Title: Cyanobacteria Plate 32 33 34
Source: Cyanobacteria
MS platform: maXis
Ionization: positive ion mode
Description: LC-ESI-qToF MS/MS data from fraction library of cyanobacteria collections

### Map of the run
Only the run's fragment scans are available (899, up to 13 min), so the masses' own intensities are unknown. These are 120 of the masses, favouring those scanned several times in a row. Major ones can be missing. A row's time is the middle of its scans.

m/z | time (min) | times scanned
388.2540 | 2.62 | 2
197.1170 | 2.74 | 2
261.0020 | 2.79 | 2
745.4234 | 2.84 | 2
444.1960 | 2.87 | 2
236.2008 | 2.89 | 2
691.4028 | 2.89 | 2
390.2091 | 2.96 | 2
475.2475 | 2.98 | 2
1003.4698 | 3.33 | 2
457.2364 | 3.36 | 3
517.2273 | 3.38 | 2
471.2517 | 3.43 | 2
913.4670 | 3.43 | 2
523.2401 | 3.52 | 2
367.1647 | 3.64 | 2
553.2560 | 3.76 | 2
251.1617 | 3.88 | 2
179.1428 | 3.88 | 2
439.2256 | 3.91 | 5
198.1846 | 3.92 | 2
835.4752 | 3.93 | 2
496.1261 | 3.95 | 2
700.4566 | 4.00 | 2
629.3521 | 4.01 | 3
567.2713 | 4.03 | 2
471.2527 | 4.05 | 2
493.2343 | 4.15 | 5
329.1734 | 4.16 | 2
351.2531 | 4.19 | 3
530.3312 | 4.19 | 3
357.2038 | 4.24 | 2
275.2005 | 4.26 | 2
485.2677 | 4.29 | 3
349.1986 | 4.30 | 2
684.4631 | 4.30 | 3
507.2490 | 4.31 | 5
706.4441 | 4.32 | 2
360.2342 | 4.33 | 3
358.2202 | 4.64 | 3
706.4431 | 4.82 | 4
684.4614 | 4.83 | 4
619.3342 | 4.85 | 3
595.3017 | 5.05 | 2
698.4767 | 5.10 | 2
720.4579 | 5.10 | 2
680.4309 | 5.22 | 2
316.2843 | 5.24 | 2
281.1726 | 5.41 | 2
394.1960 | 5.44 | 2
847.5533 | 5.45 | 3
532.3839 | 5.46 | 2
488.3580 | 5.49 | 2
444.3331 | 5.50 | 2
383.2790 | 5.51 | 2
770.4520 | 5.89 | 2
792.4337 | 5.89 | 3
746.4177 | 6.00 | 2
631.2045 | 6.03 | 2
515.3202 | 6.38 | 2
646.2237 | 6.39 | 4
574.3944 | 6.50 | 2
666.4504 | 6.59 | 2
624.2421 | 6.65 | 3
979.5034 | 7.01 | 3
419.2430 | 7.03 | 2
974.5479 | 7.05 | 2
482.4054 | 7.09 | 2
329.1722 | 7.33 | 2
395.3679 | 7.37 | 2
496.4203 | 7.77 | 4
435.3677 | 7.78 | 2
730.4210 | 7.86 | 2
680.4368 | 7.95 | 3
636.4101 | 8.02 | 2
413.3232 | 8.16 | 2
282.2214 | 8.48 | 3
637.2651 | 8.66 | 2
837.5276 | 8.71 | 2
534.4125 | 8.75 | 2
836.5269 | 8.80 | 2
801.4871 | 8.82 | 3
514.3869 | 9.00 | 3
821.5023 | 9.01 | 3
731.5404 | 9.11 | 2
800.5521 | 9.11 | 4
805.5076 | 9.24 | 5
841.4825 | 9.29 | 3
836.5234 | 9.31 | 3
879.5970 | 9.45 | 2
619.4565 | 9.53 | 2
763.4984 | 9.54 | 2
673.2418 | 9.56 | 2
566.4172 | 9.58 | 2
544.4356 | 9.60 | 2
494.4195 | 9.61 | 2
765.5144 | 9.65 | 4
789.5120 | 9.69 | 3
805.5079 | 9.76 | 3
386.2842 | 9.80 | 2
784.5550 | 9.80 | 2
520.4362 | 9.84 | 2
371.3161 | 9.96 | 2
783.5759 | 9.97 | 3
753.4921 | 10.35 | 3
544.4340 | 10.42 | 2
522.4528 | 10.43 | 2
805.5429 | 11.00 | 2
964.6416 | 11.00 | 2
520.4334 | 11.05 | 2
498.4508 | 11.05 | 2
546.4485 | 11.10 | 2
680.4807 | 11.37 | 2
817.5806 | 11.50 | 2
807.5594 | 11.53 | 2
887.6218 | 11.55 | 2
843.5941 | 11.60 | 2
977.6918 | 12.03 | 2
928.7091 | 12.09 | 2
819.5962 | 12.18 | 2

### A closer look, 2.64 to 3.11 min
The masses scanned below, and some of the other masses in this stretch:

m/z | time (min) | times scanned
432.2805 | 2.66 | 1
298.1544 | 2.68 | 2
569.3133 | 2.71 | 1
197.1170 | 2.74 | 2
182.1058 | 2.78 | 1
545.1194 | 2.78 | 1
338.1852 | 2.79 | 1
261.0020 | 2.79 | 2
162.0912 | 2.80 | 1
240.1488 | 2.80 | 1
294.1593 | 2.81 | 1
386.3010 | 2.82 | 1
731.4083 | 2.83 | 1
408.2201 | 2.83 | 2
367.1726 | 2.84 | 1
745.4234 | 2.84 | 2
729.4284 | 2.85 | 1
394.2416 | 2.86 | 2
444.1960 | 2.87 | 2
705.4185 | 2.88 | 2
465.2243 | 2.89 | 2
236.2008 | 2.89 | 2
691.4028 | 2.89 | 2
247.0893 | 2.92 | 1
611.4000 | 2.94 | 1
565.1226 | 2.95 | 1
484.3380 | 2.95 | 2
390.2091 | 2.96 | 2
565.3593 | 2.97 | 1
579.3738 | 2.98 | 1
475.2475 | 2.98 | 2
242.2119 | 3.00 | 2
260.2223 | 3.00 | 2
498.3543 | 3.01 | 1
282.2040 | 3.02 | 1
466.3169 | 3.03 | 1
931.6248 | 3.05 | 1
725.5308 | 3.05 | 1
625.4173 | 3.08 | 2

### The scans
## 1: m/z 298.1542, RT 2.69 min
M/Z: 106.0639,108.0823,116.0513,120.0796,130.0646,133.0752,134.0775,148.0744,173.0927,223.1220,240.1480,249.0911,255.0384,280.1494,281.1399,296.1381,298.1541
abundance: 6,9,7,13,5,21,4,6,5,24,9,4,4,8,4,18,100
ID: Ion C17H20N3O2+, likely [M+H]+ of C17H19N3O2; structure open.

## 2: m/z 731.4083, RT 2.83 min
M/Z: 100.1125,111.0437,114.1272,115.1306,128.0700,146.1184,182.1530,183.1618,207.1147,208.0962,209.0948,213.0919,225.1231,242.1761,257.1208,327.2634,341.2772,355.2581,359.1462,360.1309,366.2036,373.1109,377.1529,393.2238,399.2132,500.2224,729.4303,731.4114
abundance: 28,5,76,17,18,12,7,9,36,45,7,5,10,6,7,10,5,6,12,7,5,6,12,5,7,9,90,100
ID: By mass alone: 146.1184 C7H16NO2+, 114.1272 C7H16N+, 100.1125 C6H14N+.

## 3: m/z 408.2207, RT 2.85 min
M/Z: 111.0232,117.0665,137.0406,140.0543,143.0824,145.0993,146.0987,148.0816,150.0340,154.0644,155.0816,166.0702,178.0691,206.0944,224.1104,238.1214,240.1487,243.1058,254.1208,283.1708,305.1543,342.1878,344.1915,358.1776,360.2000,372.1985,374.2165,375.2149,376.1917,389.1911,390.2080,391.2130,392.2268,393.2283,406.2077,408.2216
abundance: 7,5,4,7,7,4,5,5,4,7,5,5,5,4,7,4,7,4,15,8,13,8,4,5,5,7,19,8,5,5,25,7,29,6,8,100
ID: Best ion formula, uncertain: C22H34NO4S+. This ion alone may not settle the call.

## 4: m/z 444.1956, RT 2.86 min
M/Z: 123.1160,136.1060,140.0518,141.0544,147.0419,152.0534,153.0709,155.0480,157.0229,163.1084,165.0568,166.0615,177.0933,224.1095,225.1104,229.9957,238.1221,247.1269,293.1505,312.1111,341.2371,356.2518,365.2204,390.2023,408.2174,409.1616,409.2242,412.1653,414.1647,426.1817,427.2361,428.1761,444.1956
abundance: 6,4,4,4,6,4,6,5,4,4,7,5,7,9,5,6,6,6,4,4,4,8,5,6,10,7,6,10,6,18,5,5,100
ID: Mass differences fit HCl to 408.2174. By mass alone: 153.0709 C12H9+.

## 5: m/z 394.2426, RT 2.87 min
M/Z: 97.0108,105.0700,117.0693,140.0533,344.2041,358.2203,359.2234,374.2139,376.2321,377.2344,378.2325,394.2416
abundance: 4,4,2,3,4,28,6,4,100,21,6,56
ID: Best ion formula, uncertain: C22H36NO3S+. A better scan would help confirm this.
Fragment ions:
- m/z 97.0108 C5H5S+
- m/z 105.0700 C8H9+
- m/z 358.2203 C22H32NOS+ loss of 2 H2O
- m/z 376.2321 C22H34NO2S+ loss of H2O
- m/z 394.2416 C22H36NO3S+ (precursor)

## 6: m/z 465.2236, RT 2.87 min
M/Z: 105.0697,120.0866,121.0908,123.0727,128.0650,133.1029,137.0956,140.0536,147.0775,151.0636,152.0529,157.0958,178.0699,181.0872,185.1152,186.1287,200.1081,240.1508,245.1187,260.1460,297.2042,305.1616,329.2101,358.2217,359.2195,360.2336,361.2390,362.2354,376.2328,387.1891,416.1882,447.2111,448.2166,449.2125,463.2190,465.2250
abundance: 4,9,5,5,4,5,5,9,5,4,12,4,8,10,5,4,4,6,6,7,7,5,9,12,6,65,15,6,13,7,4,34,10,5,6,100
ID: Mass differences fit H2O to 447.2111. By mass alone: 105.0697 C8H9+.

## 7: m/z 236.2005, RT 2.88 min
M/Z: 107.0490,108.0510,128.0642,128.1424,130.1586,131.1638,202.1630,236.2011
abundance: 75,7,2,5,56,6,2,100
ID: Ion C15H26NO+, likely [M+H]+ of C15H25NO; structure open.
Fragment ions:
- m/z 107.0490 C7H7O+
- m/z 128.1424 C8H18N+
- m/z 130.1586 C8H20N+
- m/z 236.2011 C15H26NO+ (precursor)
Chance of each structure for C15H25NO [M+H]+:
- 2-[(dibutylamino)methyl]phenol, CCCCN(CCCC)Cc1ccccc1O (0.18)
- 2-[(octylamino)methyl]phenol, CCCCCCCCNCc1ccccc1O (0.07)
- 4-[(octylamino)methyl]phenol, CCCCCCCCNCc1ccc(O)cc1 (0.04)
- 2-[[bis(2-methylpropyl)amino]methyl]phenol, CC(C)CN(Cc1ccccc1O)CC(C)C (0.04)
- 2-[(2-ethylhexylamino)methyl]phenol, CCCCC(CC)CNCc1ccccc1O (0.03)
- none of these (0.64)

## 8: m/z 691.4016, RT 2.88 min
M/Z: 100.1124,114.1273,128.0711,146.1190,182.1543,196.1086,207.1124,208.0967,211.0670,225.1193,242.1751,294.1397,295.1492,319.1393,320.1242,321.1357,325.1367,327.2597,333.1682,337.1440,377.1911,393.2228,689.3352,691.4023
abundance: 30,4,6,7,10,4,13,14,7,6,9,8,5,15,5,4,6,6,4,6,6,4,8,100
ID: By mass alone: 128.0711 C6H10NO2+, 114.1273 C7H16N+, 100.1124 C6H14N+.

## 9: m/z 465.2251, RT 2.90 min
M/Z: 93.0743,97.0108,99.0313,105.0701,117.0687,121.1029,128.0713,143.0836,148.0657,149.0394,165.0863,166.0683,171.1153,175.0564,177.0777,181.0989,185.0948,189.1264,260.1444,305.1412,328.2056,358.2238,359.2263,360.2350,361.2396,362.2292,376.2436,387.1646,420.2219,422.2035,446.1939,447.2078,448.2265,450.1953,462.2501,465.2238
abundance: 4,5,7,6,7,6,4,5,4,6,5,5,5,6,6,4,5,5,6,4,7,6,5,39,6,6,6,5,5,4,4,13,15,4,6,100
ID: By mass alone: 128.0713 C6H10NO2+, 105.0701 C8H9+.

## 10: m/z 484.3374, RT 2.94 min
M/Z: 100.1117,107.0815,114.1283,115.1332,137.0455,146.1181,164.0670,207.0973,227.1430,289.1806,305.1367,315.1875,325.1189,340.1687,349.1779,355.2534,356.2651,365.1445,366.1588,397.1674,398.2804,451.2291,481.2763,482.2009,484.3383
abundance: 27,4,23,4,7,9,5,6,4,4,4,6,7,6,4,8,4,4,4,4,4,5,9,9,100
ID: By mass alone: 146.1181 C7H16NO2+, 114.1283 C7H16N+, 100.1117 C6H14N+.

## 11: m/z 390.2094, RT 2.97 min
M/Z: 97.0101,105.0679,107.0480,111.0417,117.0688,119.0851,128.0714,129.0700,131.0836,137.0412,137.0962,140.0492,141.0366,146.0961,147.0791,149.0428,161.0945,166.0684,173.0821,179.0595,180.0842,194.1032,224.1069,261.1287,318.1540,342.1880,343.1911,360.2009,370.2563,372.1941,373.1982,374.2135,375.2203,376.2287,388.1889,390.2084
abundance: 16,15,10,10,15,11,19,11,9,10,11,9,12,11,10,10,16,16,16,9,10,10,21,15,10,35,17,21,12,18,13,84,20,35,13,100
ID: Best ion formula, uncertain: C22H32NO3S+. A better scan would help confirm this.

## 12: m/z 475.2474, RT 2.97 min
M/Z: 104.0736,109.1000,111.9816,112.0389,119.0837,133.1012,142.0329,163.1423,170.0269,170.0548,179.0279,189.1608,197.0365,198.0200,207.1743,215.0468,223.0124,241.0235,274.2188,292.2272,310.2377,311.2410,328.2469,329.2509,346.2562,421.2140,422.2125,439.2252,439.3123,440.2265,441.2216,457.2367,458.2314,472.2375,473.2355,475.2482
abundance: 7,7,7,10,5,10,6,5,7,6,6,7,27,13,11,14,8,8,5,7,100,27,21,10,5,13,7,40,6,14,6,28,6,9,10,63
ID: Mass differences fit H2O to 457.2367, 2 H2O to 439.2252, 3 H2O to 421.2140. By mass alone: 170.0548 C6H8N3O3+, 133.1012 C10H13+, 112.0389 C5H6NO2+. Candidate ion formulas, none certain: C22H39N2O7S+, score 0.42.

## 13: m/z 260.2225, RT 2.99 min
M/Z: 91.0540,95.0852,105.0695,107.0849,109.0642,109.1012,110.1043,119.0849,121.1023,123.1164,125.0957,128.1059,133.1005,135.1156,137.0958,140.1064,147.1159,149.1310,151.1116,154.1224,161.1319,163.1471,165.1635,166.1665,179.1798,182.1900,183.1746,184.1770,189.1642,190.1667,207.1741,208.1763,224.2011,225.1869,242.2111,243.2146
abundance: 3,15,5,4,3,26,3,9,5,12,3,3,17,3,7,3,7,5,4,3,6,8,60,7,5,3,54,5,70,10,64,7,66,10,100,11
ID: Ion C14H30NO3+, likely [M+H]+ of C14H29NO3; structure open. Class: Fatty Acyls.
Fragment ions:
- m/z 95.0852 C7H11+
- m/z 105.0695 C8H9+
- m/z 107.0849 C8H11+
- m/z 109.1012 C8H13+
- m/z 119.0849 C9H11+
- m/z 123.1164 C9H15+
- m/z 133.1005 C10H13+
- m/z 137.0958 C9H13O+
- m/z 147.1159 C11H15+
- m/z 161.1319 C12H17+
- m/z 163.1471 C12H19+
- m/z 165.1635 C12H21+
- m/z 179.1798 C13H23+
- m/z 183.1746 C12H23O+ loss of C2H7NO2
- m/z 189.1642 C14H21+
- m/z 207.1741 C14H23O+ loss of 2 H2O + NH3
- m/z 224.2011 C14H26NO+ loss of 2 H2O
- m/z 242.2111 C14H28NO2+ loss of H2O

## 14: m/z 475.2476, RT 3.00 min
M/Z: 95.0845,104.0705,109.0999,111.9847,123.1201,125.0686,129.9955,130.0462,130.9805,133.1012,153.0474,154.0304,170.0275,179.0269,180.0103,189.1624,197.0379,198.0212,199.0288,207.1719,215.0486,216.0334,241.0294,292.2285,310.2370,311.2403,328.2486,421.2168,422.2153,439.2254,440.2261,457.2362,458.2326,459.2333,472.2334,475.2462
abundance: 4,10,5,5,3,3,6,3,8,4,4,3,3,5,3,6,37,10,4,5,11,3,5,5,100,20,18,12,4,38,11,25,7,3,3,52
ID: Mass differences fit H2O to 457.2362, 2 H2O to 439.2254, 3 H2O to 421.2168. Candidate ion formulas, none certain: C22H39N2O7S+, score 0.58. If right, neutral C22H38N2O7S, [M+H]+. Under C22H39N2O7S+: peaks explained: 457.2362 C22H37N2O6S+, 439.2254 C22H35N2O5S+, 421.2168 C22H33N2O4S+, 328.2486 C18H34NO4+, 310.2370 C18H32NO3+, 198.0212 C8H8NO3S+, 189.1624 C14H21+, 179.0269 C8H7N2OS+, 133.1012 C10H13+, 130.9805 C4H3O3S+, 129.9955 C4H4NO2S+, 111.9847 C4H2NOS+, 104.0705 C4H10NO2+.

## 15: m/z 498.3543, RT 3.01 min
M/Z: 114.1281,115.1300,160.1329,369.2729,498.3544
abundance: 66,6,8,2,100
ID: By mass alone: 114.1281 C7H16N+. Candidate ion formulas, none certain: C28H53NO2PS+, score 0.37.

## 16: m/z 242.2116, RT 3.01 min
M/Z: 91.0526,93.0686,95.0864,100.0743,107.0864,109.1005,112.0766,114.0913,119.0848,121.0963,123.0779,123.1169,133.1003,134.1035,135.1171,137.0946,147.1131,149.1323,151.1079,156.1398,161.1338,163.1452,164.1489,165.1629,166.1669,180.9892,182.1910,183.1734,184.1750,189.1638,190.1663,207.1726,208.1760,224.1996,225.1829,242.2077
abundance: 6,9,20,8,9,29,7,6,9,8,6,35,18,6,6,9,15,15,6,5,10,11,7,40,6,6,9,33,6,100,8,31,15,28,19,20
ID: Comes out with scan 13, and together they fit one molecule, C14H29NO3, as [M+H]+ there and [M+H-H2O]+ here. The ion is then C14H28NO2+.
Fragment ions:
- m/z 95.0864 C7H11+
- m/z 107.0864 C8H11+
- m/z 109.1005 C8H13+
- m/z 112.0766 C6H10NO+
- m/z 114.0913 C6H12NO+
- m/z 119.0848 C9H11+
- m/z 123.1169 C9H15+
- m/z 133.1003 C10H13+
- m/z 149.1323 C11H17+
- m/z 165.1629 C12H21+ loss of C2H7NO2
- m/z 182.1910 C12H24N+ loss of C2H4O2
- m/z 183.1734 C12H23O+ loss of C2H5NO
- m/z 189.1638 C14H21+ loss of 2 H2O + NH3
- m/z 224.1996 C14H26NO+ loss of H2O

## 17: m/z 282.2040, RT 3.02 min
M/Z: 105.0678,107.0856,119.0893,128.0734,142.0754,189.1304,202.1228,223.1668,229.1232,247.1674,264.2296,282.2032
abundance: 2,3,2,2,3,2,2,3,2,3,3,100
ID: Appears at about the same time as scan 13, and together they fit one molecule, C14H29NO3, as [M+H]+ there and [M+Na]+ here. That would make the ion C14H29NNaO3+.
Fragment ions:
- m/z 107.0856 C8H11+
- m/z 223.1668 C12H24NaO2+ loss of C2H5NO
- m/z 282.2032 C14H29NNaO3+ (precursor)

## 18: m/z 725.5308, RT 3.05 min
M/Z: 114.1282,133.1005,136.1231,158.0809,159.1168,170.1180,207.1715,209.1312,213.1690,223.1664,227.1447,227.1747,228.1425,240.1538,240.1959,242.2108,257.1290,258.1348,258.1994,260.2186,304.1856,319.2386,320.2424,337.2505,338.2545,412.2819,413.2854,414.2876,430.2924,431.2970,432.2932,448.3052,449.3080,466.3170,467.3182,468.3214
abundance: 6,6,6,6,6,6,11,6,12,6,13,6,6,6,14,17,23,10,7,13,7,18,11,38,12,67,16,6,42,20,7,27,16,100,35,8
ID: By mass alone: 170.1180 C9H16NO2+, 159.1168 C12H15+, 133.1005 C10H13+, 114.1282 C7H16N+.

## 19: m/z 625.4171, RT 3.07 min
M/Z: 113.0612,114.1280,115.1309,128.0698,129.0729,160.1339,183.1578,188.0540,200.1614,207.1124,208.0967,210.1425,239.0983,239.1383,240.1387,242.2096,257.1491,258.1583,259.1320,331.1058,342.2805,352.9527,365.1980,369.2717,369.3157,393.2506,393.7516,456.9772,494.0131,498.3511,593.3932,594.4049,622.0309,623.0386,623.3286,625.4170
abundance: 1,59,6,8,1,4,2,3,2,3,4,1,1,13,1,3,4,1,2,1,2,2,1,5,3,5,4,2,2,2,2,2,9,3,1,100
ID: Ion C32H57N4O8+, likely [M+H]+ of C32H56N4O8; structure open.
Fragment ions:
- m/z 114.1280 C7H16N+
- m/z 128.0698 C6H10NO2+
- m/z 160.1339 C8H18NO2+
- m/z 207.1124 C11H15N2O2+
- m/z 208.0967 C11H14NO3+
- m/z 239.1383 C12H19N2O3+
- m/z 257.1491 C12H21N2O4+
- m/z 369.2717 C15H37N4O6+
- m/z 369.3157 C26H41O+
- m/z 625.4170 C32H57N4O8+ (precursor)

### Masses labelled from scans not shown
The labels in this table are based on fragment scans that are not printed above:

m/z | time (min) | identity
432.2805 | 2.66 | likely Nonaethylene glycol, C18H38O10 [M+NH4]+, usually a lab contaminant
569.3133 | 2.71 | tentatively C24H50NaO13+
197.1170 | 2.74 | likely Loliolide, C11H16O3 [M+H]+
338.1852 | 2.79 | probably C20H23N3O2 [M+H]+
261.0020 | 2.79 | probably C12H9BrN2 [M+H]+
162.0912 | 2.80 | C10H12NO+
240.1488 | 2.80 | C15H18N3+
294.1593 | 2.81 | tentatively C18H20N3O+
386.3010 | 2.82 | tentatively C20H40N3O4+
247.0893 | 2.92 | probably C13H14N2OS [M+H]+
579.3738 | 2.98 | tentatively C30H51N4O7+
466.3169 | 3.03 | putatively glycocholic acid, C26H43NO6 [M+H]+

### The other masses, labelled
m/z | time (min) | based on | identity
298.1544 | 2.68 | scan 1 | probably C17H19N3O2 [M+H]+
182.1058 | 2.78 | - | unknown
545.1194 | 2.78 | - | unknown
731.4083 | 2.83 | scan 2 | unknown
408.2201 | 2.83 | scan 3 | tentatively C22H34NO4S+
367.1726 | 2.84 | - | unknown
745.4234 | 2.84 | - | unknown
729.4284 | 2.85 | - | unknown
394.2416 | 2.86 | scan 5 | tentatively C22H36NO3S+
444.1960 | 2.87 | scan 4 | unknown
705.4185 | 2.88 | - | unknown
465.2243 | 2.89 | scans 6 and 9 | unknown
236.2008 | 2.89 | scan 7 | probably C15H25NO [M+H]+
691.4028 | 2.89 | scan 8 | unknown
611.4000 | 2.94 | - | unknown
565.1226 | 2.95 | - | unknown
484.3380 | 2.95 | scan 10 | unknown
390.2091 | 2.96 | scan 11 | tentatively C22H32NO3S+
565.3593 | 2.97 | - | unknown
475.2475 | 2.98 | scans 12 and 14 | unknown
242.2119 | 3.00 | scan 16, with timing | probably [M+H-H2O]+ of the molecule that gives 260.2223 (C14H29NO3)
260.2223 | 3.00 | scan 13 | probably C14H29NO3 [M+H]+
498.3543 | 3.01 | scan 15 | unknown
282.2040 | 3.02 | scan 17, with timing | probably [M+Na]+ of the molecule that gives 260.2223 (C14H29NO3)
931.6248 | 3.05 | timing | probably [2M+H]+ of the molecule that gives 466.3169 (putatively glycocholic acid)
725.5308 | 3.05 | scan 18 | unknown
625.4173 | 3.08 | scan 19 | probably C32H56N4O8 [M+H]+

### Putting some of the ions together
- At 3.00 min, 3 masses probably come from one molecule, C14H29NO3: 260.2223 [M+H]+, 282.2040 [M+Na]+ and 242.2119 [M+H-H2O]+.
- At 3.03 min, 2 masses probably come from one molecule, putatively glycocholic acid (C26H43NO6): 466.3169 [M+H]+ and 931.6248 [2M+H]+.